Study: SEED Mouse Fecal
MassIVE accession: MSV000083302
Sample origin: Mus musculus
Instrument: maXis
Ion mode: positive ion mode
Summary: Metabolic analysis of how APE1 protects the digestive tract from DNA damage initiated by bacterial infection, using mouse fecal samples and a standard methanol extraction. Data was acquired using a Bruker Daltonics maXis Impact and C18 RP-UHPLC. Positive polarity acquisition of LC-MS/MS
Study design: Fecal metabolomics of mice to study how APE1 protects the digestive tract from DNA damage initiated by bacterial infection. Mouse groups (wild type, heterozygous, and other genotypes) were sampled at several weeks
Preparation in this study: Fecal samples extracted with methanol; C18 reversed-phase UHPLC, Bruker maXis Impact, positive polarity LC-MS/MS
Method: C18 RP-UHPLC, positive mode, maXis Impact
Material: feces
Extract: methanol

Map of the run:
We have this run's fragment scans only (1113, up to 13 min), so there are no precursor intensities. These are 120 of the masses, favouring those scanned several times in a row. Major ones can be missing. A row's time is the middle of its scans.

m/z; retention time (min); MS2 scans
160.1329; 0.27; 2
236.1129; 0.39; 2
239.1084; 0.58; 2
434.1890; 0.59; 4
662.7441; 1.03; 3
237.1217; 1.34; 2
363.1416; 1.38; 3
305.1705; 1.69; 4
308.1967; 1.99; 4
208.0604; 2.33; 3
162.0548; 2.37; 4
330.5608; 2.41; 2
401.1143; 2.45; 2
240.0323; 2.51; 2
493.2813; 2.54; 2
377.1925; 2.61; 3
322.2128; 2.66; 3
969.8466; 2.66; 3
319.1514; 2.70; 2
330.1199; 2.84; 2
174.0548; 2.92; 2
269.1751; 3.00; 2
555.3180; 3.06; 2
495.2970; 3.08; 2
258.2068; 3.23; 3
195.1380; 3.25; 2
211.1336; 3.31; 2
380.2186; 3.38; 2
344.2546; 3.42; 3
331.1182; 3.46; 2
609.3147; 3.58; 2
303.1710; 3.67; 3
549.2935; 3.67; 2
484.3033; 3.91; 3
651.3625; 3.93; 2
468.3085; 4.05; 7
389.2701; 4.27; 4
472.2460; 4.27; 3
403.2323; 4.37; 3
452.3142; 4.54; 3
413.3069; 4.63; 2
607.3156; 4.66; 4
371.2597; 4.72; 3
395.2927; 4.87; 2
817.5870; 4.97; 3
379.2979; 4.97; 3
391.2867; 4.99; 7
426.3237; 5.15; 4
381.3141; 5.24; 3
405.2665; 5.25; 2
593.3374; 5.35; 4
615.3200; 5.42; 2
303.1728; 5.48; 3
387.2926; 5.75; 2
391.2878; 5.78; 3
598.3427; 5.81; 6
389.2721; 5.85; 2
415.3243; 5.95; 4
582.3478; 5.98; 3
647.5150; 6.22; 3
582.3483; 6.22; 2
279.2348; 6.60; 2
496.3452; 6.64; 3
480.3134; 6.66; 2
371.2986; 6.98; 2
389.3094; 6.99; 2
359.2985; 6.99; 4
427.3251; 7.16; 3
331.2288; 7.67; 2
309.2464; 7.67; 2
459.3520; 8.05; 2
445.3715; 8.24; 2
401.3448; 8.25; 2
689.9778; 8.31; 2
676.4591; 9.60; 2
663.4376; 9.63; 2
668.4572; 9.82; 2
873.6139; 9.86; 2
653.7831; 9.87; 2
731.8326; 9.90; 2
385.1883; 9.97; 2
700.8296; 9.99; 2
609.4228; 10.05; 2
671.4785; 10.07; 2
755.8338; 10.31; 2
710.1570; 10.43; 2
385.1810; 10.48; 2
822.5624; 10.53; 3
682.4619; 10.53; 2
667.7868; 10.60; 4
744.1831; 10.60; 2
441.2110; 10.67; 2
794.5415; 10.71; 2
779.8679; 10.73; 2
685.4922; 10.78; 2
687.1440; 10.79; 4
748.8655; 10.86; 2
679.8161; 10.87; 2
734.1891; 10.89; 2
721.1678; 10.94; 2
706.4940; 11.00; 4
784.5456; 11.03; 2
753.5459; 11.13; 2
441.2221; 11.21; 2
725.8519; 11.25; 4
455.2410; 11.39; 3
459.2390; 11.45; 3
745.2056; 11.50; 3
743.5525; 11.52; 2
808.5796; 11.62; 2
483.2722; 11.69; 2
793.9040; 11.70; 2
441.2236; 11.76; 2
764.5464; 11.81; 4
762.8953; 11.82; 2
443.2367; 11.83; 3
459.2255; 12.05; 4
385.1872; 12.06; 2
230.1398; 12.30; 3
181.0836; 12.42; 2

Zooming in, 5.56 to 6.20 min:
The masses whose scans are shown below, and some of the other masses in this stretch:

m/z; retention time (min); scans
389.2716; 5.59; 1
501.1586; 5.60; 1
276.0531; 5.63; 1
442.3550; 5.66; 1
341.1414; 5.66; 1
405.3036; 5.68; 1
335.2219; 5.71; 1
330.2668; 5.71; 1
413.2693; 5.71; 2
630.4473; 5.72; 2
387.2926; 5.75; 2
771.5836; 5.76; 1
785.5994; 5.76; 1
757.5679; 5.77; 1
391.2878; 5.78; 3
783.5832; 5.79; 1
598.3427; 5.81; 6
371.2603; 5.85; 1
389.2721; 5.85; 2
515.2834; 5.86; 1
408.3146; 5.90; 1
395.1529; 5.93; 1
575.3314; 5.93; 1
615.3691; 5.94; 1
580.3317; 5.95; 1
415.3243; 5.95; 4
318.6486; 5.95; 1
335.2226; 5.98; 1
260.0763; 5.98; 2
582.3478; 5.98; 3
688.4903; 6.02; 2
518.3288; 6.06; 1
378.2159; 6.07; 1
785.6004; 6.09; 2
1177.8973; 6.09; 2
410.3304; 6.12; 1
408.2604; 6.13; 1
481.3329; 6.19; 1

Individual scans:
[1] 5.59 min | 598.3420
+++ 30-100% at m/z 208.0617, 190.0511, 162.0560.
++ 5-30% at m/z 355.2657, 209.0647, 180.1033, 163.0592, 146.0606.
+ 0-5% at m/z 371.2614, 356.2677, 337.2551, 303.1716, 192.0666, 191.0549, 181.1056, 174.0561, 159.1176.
Tentative formulas, best first: C34H48NO8+, score 0.18; C27H53NO11P+, score 0.09. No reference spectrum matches.

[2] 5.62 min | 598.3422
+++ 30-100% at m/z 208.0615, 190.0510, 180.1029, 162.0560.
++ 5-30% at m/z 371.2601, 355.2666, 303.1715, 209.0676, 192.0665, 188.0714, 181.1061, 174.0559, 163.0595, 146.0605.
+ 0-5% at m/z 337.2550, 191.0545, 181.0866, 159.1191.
Tentative formulas, best first: C34H48NO8+, score 0.15. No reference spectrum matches.

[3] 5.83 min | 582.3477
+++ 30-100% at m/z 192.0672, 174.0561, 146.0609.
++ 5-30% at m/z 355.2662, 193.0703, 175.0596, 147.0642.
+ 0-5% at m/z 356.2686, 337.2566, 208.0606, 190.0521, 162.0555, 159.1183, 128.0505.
Tentative formulas, best first: C34H48NO7+, score 0.13. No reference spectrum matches.

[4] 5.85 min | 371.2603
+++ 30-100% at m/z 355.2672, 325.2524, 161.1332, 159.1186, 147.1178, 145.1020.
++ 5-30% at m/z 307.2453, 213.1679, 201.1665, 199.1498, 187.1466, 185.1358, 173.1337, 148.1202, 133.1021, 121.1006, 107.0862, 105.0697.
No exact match. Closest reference: 9-acetyl-17-hydroxy-10,14-dimethyl-20-oxahexacyclo[11.9.0.0<2,10>.0<4,9>.0<14, 19>.0<19,21>]docosane, CC(=O)C12CCCCC1CC1C3CC4OC45CC(O)CCC5(C)C3CCC12C ([M+H-H2O]+ 369.2788), shifted by +1.9793 (+O -CH2). Ion formula C24H35O3+. The formula is firmer than the structure.
Peaks:
- m/z 105.0697 C8H9+
- m/z 107.0862 C8H11+
- m/z 121.1006 C9H13+
- m/z 133.1021 C10H13+
- m/z 145.1020 C11H13+
- m/z 147.1178 C11H15+
- m/z 159.1186 C12H15+
- m/z 161.1332 C12H17+
- m/z 173.1337 C13H17+
- m/z 187.1466 C14H19+
- m/z 199.1498 C15H19+
- m/z 201.1665 C15H21+
- m/z 307.2453 C23H31+ loss of CH2O2 + H2O
- m/z 325.2524 C23H33O+ loss of CH2O2

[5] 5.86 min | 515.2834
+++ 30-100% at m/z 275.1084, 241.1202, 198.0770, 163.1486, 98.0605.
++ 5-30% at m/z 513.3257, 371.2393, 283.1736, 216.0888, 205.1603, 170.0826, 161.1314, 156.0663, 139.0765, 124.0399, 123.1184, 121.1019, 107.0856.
Tentative composition C26H43O10+. This scan alone may not settle the call.

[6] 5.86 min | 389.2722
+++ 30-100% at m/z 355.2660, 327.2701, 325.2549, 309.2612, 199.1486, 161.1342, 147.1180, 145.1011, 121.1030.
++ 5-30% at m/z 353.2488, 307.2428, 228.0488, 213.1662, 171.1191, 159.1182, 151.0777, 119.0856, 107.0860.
Tentatively 3,12-Diketocholanic acid, CC(CCC(=O)O)C1CCC2C3CCC4CC(=O)CCC4(C)C3CC(=O)C12C (C24H36O4, [M+H]+).
Possible structures for C24H36O4 [M+H]+ (probability):
- 3,12-Diketocholanic acid, CC(CCC(=O)O)C1CCC2C3CCC4CC(=O)CCC4(C)C3CC(=O)C12C: 0.63
- 7,12-Dioxo-5beta-cholan-24-oic acid, CC(CCC(=O)O)C1CCC2C3C(=O)CC4CCCCC4(C)C3CC(=O)C12C: 0.03
- other: 0.34
Peaks:
- m/z 107.0860 C8H11+
- m/z 119.0856 C9H11+
- m/z 121.1030 C9H13+
- m/z 145.1011 C11H13+
- m/z 147.1180 C11H15+
- m/z 151.0777 C9H11O2+
- m/z 159.1182 C12H15+
- m/z 161.1342 C12H17+
- m/z 171.1191 C13H15+
- m/z 199.1486 C15H19+
- m/z 213.1662 C16H21+
- m/z 307.2428 C23H31+
- m/z 309.2612 C23H33+ loss of CH4O4
- m/z 325.2549 C23H33O+ loss of CH2O2 + H2O
- m/z 327.2701 C23H35O+ loss of CH2O3
- m/z 353.2488 C24H33O2+ loss of 2 H2O

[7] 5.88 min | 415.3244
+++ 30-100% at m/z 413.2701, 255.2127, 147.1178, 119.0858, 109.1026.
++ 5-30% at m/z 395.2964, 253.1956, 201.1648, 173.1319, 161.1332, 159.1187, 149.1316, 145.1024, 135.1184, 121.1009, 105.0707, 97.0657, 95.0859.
Ion C27H43O3+, likely [M+H-2H2O]+ of C27H46O5; structure open. This scan alone may not settle the call.
Possible structures for C27H46O5 [M+H-2H2O]+ (probability):
- 1beta,3alpha,7alpha-trihydroxy-5beta-cholestan-26-oic acid, CC(CCCC(C)C1CCC2C3C(O)CC4CC(O)CC(O)C4(C)C3CCC12C)C(=O)O: 0.24
- CC(CCCC(C)C1CCC2C3C(O)C(O)C4CC(O)CCC4(C)C3CCC12C)C(=O)O: 0.20
- CC(CCCC(C)C1CCC2C3CC(O)C4(O)CC(O)CCC4(C)C3CCC12C)C(=O)O: 0.04
- CC(CCCC(C)C1CC(O)C2C3C(O)CC4CC(O)CCC4(C)C3CCC12C)C(=O)O: 0.03
- other: 0.49
Peaks:
- m/z 95.0859 C7H11+
- m/z 97.0657 C6H9O+
- m/z 105.0707 C8H9+
- m/z 109.1026 C8H13+
- m/z 119.0858 C9H11+
- m/z 121.1009 C9H13+
- m/z 135.1184 C10H15+
- m/z 145.1024 C11H13+
- m/z 147.1178 C11H15+
- m/z 149.1316 C11H17+
- m/z 159.1187 C12H15+
- m/z 161.1332 C12H17+
- m/z 173.1319 C13H17+
- m/z 201.1648 C15H21+
- m/z 253.1956 C19H25+
- m/z 255.2127 C19H27+

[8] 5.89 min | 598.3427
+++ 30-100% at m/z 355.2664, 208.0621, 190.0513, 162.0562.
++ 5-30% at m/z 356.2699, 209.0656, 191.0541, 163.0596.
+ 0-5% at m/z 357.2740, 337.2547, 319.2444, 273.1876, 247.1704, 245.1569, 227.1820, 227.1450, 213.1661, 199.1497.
Tentative formulas, best first: C34H48NO8+, score 0.14. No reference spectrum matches. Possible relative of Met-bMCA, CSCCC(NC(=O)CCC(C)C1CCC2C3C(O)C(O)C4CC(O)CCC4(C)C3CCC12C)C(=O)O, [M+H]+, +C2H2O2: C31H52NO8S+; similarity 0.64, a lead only.

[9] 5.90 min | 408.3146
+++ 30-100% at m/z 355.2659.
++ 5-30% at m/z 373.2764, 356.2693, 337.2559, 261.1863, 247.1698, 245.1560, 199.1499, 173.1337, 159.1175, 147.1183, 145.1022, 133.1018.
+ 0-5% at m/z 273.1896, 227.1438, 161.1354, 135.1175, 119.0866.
Tentatively 7alpha-hydroxy-3-oxo-5beta-cholan-24-oate, CC(CCC(=O)O)C1CCC2C3C(O)CC4CC(=O)CCC4(C)C3CCC12C or a related isomer (C24H38O4, [M+NH4]+).
Peaks:
- m/z 119.0866 C9H11+
- m/z 133.1018 C10H13+
- m/z 135.1175 C10H15+
- m/z 145.1022 C11H13+
- m/z 147.1183 C11H15+
- m/z 159.1175 C12H15+
- m/z 173.1337 C13H17+
- m/z 199.1499 C15H19+
- m/z 247.1698 C16H23O2+
- m/z 261.1863 C17H25O2+
- m/z 337.2559 C24H33O+
- m/z 355.2659 C24H35O2+ loss of 2 H2O + NH3
- m/z 373.2764 C24H37O3+ loss of H2O + NH3

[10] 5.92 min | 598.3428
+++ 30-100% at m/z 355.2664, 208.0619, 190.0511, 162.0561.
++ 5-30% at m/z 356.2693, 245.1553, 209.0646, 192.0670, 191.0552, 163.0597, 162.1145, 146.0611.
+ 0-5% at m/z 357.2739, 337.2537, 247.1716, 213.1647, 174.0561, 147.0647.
Tentative formulas, best first: C31H52NO8S+, score 0.19; C34H48NO8+, score 0.16. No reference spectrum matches. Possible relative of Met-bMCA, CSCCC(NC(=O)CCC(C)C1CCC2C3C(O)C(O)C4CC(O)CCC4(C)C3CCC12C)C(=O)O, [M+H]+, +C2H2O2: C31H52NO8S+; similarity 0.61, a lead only.

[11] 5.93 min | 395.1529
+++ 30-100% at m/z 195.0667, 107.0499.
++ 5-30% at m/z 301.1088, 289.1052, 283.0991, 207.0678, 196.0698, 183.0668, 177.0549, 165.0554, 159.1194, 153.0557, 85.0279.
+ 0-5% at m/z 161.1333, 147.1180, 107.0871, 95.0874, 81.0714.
Tentatively COc1cc(O)c(Cc2ccccc2O)c(O)c1C(=O)CCc1ccc(O)cc1 (C23H22O6, [M+H]+). Likely class: Diarylheptanoids.
Possible structures for C23H22O6 [M+H]+ (probability):
- COc1cc(O)c(Cc2ccccc2O)c(O)c1C(=O)CCc1ccc(O)cc1: 0.56
- other: 0.44
Peaks:
- m/z 81.0714 C6H9+
- m/z 85.0279 C4H5O2+
- m/z 95.0874 C7H11+
- m/z 107.0499 C7H7O+
- m/z 107.0871 C8H11+
- m/z 147.1180 C11H15+
- m/z 153.0557 C8H9O3+
- m/z 161.1333 C12H17+
- m/z 165.0554 C9H9O3+
- m/z 177.0549 C10H9O3+
- m/z 183.0668 C9H11O4+
- m/z 195.0667 C10H11O4+
- m/z 207.0678 C11H11O4+
- m/z 283.0991 C17H15O4+
- m/z 289.1052 C16H17O5+
- m/z 301.1088 C17H17O5+ loss of C6H6O

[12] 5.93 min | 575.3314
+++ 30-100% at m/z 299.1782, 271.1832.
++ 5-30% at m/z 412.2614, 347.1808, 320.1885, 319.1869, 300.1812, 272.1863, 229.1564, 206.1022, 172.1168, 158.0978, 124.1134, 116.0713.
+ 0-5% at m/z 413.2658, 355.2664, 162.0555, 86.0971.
Fragments with one fitting formula: 124.1134 C8H14N+, 116.0713 C5H10NO2+. No confident formula. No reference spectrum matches.

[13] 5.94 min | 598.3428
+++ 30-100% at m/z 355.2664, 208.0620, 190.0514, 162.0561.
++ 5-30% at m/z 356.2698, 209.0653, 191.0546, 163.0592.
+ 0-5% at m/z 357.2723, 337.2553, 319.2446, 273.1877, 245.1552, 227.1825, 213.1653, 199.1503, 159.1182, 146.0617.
Tentative composition C34H48NO8+. This ion alone may not settle the call.
Peaks:
- m/z 162.0561 C9H8NO2+
- m/z 190.0514 C10H8NO3+
- m/z 208.0620 C10H10NO4+
- m/z 355.2664 C24H35O2+

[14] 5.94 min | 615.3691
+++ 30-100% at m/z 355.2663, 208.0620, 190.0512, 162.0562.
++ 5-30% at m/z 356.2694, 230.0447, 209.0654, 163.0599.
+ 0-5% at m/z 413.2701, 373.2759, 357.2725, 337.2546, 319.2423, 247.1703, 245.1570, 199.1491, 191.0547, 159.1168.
Tentative composition C34H51N2O8+.
Peaks:
- m/z 162.0562 C9H8NO2+
- m/z 190.0512 C10H8NO3+
- m/z 208.0620 C10H10NO4+
- m/z 230.0447 C12H8NO4+
- m/z 355.2663 C24H35O2+

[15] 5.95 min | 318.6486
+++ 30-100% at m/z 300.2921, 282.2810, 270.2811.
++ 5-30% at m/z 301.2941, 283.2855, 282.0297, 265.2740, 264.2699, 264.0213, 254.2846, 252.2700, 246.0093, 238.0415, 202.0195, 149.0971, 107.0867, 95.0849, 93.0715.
Fragments with one fitting formula: 107.0867 C8H11+, 93.0715 C7H9+. No confident formula. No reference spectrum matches.

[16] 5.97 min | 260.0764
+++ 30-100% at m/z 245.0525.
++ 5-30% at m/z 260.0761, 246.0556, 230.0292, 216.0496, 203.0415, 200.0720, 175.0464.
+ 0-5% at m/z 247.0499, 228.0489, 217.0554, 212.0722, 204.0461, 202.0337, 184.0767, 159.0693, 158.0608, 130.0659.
Ion C14H14NO2S+, likely [M+H]+ of C14H13NO2S; structure open.
Peaks:
- m/z 200.0720 C12H10NO2+ loss of C2H4S
- m/z 212.0722 C13H10NO2+ loss of CH4S
- m/z 216.0496 C12H10NOS+ loss of C2H4O
- m/z 228.0489 C13H10NOS+ loss of CH4O
- m/z 230.0292 C12H8NO2S+ loss of C2H6
- m/z 260.0761 C14H14NO2S+ (precursor)

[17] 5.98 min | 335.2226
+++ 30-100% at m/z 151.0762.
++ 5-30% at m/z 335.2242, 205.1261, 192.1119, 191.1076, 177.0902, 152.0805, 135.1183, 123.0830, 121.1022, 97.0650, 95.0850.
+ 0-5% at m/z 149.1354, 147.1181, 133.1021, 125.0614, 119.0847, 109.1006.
Tentative composition C20H31O4+. This scan alone may not settle the call.
Peaks:
- m/z 95.0850 C7H11+
- m/z 97.0650 C6H9O+
- m/z 109.1006 C8H13+
- m/z 121.1022 C9H13+
- m/z 125.0614 C7H9O2+
- m/z 133.1021 C10H13+
- m/z 135.1183 C10H15+
- m/z 147.1181 C11H15+
- m/z 151.0762 C9H11O2+
- m/z 177.0902 C11H13O2+
- m/z 191.1076 C12H15O2+
- m/z 335.2242 C20H31O4+ (precursor)

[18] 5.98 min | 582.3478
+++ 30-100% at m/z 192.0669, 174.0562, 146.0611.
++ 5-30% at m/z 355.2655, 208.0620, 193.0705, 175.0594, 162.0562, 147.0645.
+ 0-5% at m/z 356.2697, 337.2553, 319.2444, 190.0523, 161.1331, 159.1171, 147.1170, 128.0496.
Tentative formulas, best first: C34H48NO7+, score 0.13. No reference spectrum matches.

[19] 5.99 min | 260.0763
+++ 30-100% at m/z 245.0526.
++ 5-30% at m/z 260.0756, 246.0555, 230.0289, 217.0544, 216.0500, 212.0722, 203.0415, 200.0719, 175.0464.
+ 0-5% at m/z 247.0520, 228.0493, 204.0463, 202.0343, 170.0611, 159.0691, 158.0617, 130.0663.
Ion C14H14NO2S+, likely [M+H]+ of C14H13NO2S; structure open.
Peaks:
- m/z 200.0719 C12H10NO2+ loss of C2H4S
- m/z 212.0722 C13H10NO2+ loss of CH4S
- m/z 216.0500 C12H10NOS+ loss of C2H4O
- m/z 228.0493 C13H10NOS+ loss of CH4O
- m/z 230.0289 C12H8NO2S+ loss of C2H6
- m/z 260.0756 C14H14NO2S+ (precursor)

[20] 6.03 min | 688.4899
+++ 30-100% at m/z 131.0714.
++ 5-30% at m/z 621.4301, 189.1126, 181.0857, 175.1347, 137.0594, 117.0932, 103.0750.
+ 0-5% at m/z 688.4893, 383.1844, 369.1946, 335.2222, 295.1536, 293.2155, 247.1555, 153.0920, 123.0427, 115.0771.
Ion C33H70NO13+, likely [M+NH4]+ of C33H66O13; structure open. This scan alone may not settle the call.
Possible structures for C33H66O13 [M+NH4]+ (probability):
- CC(O)COC(C)COC(C)COC(C)COC(C)COC(C)COC(C)COC(C)COC(C)COC(C)COC(C)C(=O)O (in silico): 0.09
- CC(O)COC(C)COC(C)COC(C)COC(C)COC(C)COC(C)COC(C)COC(C)COC(C)COCCC(=O)O: 0.04
- other: 0.87
Peaks:
- m/z 103.0750 C5H11O2+
- m/z 115.0771 C6H11O2+
- m/z 117.0932 C6H13O2+
- m/z 131.0714 C6H11O3+
- m/z 137.0594 C8H9O2+
- m/z 153.0920 C9H13O2+
- m/z 175.1347 C9H19O3+
- m/z 181.0857 C10H13O3+
- m/z 189.1126 C9H17O4+
- m/z 621.4301 C32H61O11+
- m/z 688.4893 C33H70NO13+ (precursor)

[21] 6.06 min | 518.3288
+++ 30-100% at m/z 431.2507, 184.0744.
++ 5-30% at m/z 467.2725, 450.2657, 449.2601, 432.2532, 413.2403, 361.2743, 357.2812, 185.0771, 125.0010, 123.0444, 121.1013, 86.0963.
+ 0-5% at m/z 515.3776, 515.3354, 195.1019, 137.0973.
Ion C26H49NO7P+, likely [M+H]+ of C26H48NO7P; structure open.
Peaks:
- m/z 86.0963 C5H12N+
- m/z 121.1013 C9H13+
- m/z 125.0010 C2H6O4P+
- m/z 137.0973 C9H13O+
- m/z 195.1019 C11H15O3+
- m/z 357.2812 C24H37O2+
- m/z 361.2743 C23H37O3+

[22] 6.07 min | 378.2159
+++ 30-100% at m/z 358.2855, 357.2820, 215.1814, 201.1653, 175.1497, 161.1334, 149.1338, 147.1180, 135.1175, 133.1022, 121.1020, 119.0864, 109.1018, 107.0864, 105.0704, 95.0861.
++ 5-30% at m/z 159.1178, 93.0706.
Fragments with one fitting formula: 149.1338 C11H17+, 107.0864 C8H11+. No confident formula. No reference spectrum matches.

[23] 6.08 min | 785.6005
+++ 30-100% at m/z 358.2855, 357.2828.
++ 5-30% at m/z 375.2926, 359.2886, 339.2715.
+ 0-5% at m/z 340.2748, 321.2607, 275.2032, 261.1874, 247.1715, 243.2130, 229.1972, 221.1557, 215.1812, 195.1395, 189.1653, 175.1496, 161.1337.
Ion formula C48H81O8+; adduct and structure open.
Peaks:
- m/z 215.1812 C16H23+
- m/z 339.2715 C24H35O+
- m/z 357.2828 C24H37O2+
- m/z 375.2926 C24H39O3+

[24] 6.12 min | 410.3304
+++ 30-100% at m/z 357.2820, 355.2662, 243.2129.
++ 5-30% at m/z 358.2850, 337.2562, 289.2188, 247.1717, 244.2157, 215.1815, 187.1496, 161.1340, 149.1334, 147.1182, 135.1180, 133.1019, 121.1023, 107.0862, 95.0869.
Ion formula C24H44NO4+; adduct and structure open. Much of the strong signal is not assigned to this ion.

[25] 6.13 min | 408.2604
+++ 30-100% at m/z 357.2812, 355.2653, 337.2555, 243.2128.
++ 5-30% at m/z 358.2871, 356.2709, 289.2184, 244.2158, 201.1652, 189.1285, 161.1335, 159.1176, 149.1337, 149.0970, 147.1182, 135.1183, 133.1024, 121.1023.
Fragments with one fitting formula: 149.1337 C11H17+, 135.1183 C10H15+, 121.1023 C9H13+. No confident formula. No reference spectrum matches.

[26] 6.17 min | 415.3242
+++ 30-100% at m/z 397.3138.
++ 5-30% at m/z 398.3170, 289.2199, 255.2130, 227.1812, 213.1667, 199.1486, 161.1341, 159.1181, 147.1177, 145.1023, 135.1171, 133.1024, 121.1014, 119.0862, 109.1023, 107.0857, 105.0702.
C27H46O5, seen as [M+H-2H2O]+. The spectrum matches trihydroxycholestanoic acid, CC(CCCC(C)C1CCC2C3C(O)CC4CC(O)CCC4(C)C3CC(O)C12C)C(=O)O (MSI level 2).
Peaks:
- m/z 105.0702 C8H9+
- m/z 107.0857 C8H11+
- m/z 109.1023 C8H13+
- m/z 119.0862 C9H11+
- m/z 121.1014 C9H13+
- m/z 133.1024 C10H13+
- m/z 135.1171 C10H15+
- m/z 145.1023 C11H13+
- m/z 147.1177 C11H15+
- m/z 159.1181 C12H15+
- m/z 161.1341 C12H17+
- m/z 199.1486 C15H19+
- m/z 213.1667 C16H21+
- m/z 227.1812 C17H23+
- m/z 255.2130 C19H27+
- m/z 289.2199 C19H29O2+
- m/z 397.3138 C27H41O2+ loss of H2O

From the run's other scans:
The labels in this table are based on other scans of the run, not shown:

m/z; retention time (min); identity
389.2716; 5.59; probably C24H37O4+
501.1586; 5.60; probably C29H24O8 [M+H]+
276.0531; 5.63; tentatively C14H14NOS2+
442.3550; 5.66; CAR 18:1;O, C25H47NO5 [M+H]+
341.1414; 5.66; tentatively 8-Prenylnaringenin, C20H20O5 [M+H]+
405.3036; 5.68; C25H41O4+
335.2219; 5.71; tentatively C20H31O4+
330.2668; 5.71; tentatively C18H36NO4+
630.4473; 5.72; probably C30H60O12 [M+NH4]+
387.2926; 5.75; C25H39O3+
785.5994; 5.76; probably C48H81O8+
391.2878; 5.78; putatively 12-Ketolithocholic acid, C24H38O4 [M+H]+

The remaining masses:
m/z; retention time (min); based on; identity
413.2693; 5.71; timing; probably [M+Na]+ of the molecule that gives 391.2878 (putatively 12-Ketolithocholic acid)
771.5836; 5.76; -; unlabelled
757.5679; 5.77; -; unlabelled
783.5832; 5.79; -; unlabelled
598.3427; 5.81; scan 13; tentatively C34H48NO8+
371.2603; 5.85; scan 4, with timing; probably [M+H-H2O]+ of the molecule that gives 389.2721 (tentatively 3,12-Diketocholanic acid)
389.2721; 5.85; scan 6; tentatively 3,12-Diketocholanic acid, C24H36O4 [M+H]+
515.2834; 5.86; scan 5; tentatively C26H43O10+
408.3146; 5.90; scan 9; tentatively 7alpha-hydroxy-3-oxo-5beta-cholan-24-oate or an isomer, C24H38O4 [M+NH4]+
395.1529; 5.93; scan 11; tentatively COc1cc(O)c(Cc2ccccc2O)c(O)c1C(=O)CCc1ccc(O)cc1, C23H22O6 [M+H]+
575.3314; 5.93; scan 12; unlabelled
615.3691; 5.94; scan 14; tentatively C34H51N2O8+
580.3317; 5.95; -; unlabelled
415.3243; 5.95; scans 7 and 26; putatively trihydroxycholestanoic acid, C27H46O5 [M+H-2H2O]+
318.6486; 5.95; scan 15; unlabelled
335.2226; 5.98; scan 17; tentatively C20H31O4+
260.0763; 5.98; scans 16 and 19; probably C14H13NO2S [M+H]+
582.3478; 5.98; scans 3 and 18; unlabelled
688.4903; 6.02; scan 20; probably C33H66O13 [M+NH4]+
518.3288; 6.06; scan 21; probably C26H48NO7P [M+H]+
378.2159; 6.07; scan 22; unlabelled
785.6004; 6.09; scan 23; C48H81O8+
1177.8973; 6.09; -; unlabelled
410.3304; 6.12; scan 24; probably C24H44NO4+ (the spectrum may be mixed)
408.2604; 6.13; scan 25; unlabelled
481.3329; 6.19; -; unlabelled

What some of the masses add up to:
- At 5.78 min, 2 masses probably come from one molecule, putatively 12-Ketolithocholic acid (C24H38O4): 391.2878 [M+H]+ and 413.2693 [M+Na]+.
- At 5.85 min, 2 masses probably come from one molecule, tentatively 3,12-Diketocholanic acid (C24H36O4): 389.2721 [M+H]+ and 371.2603 [M+H-H2O]+.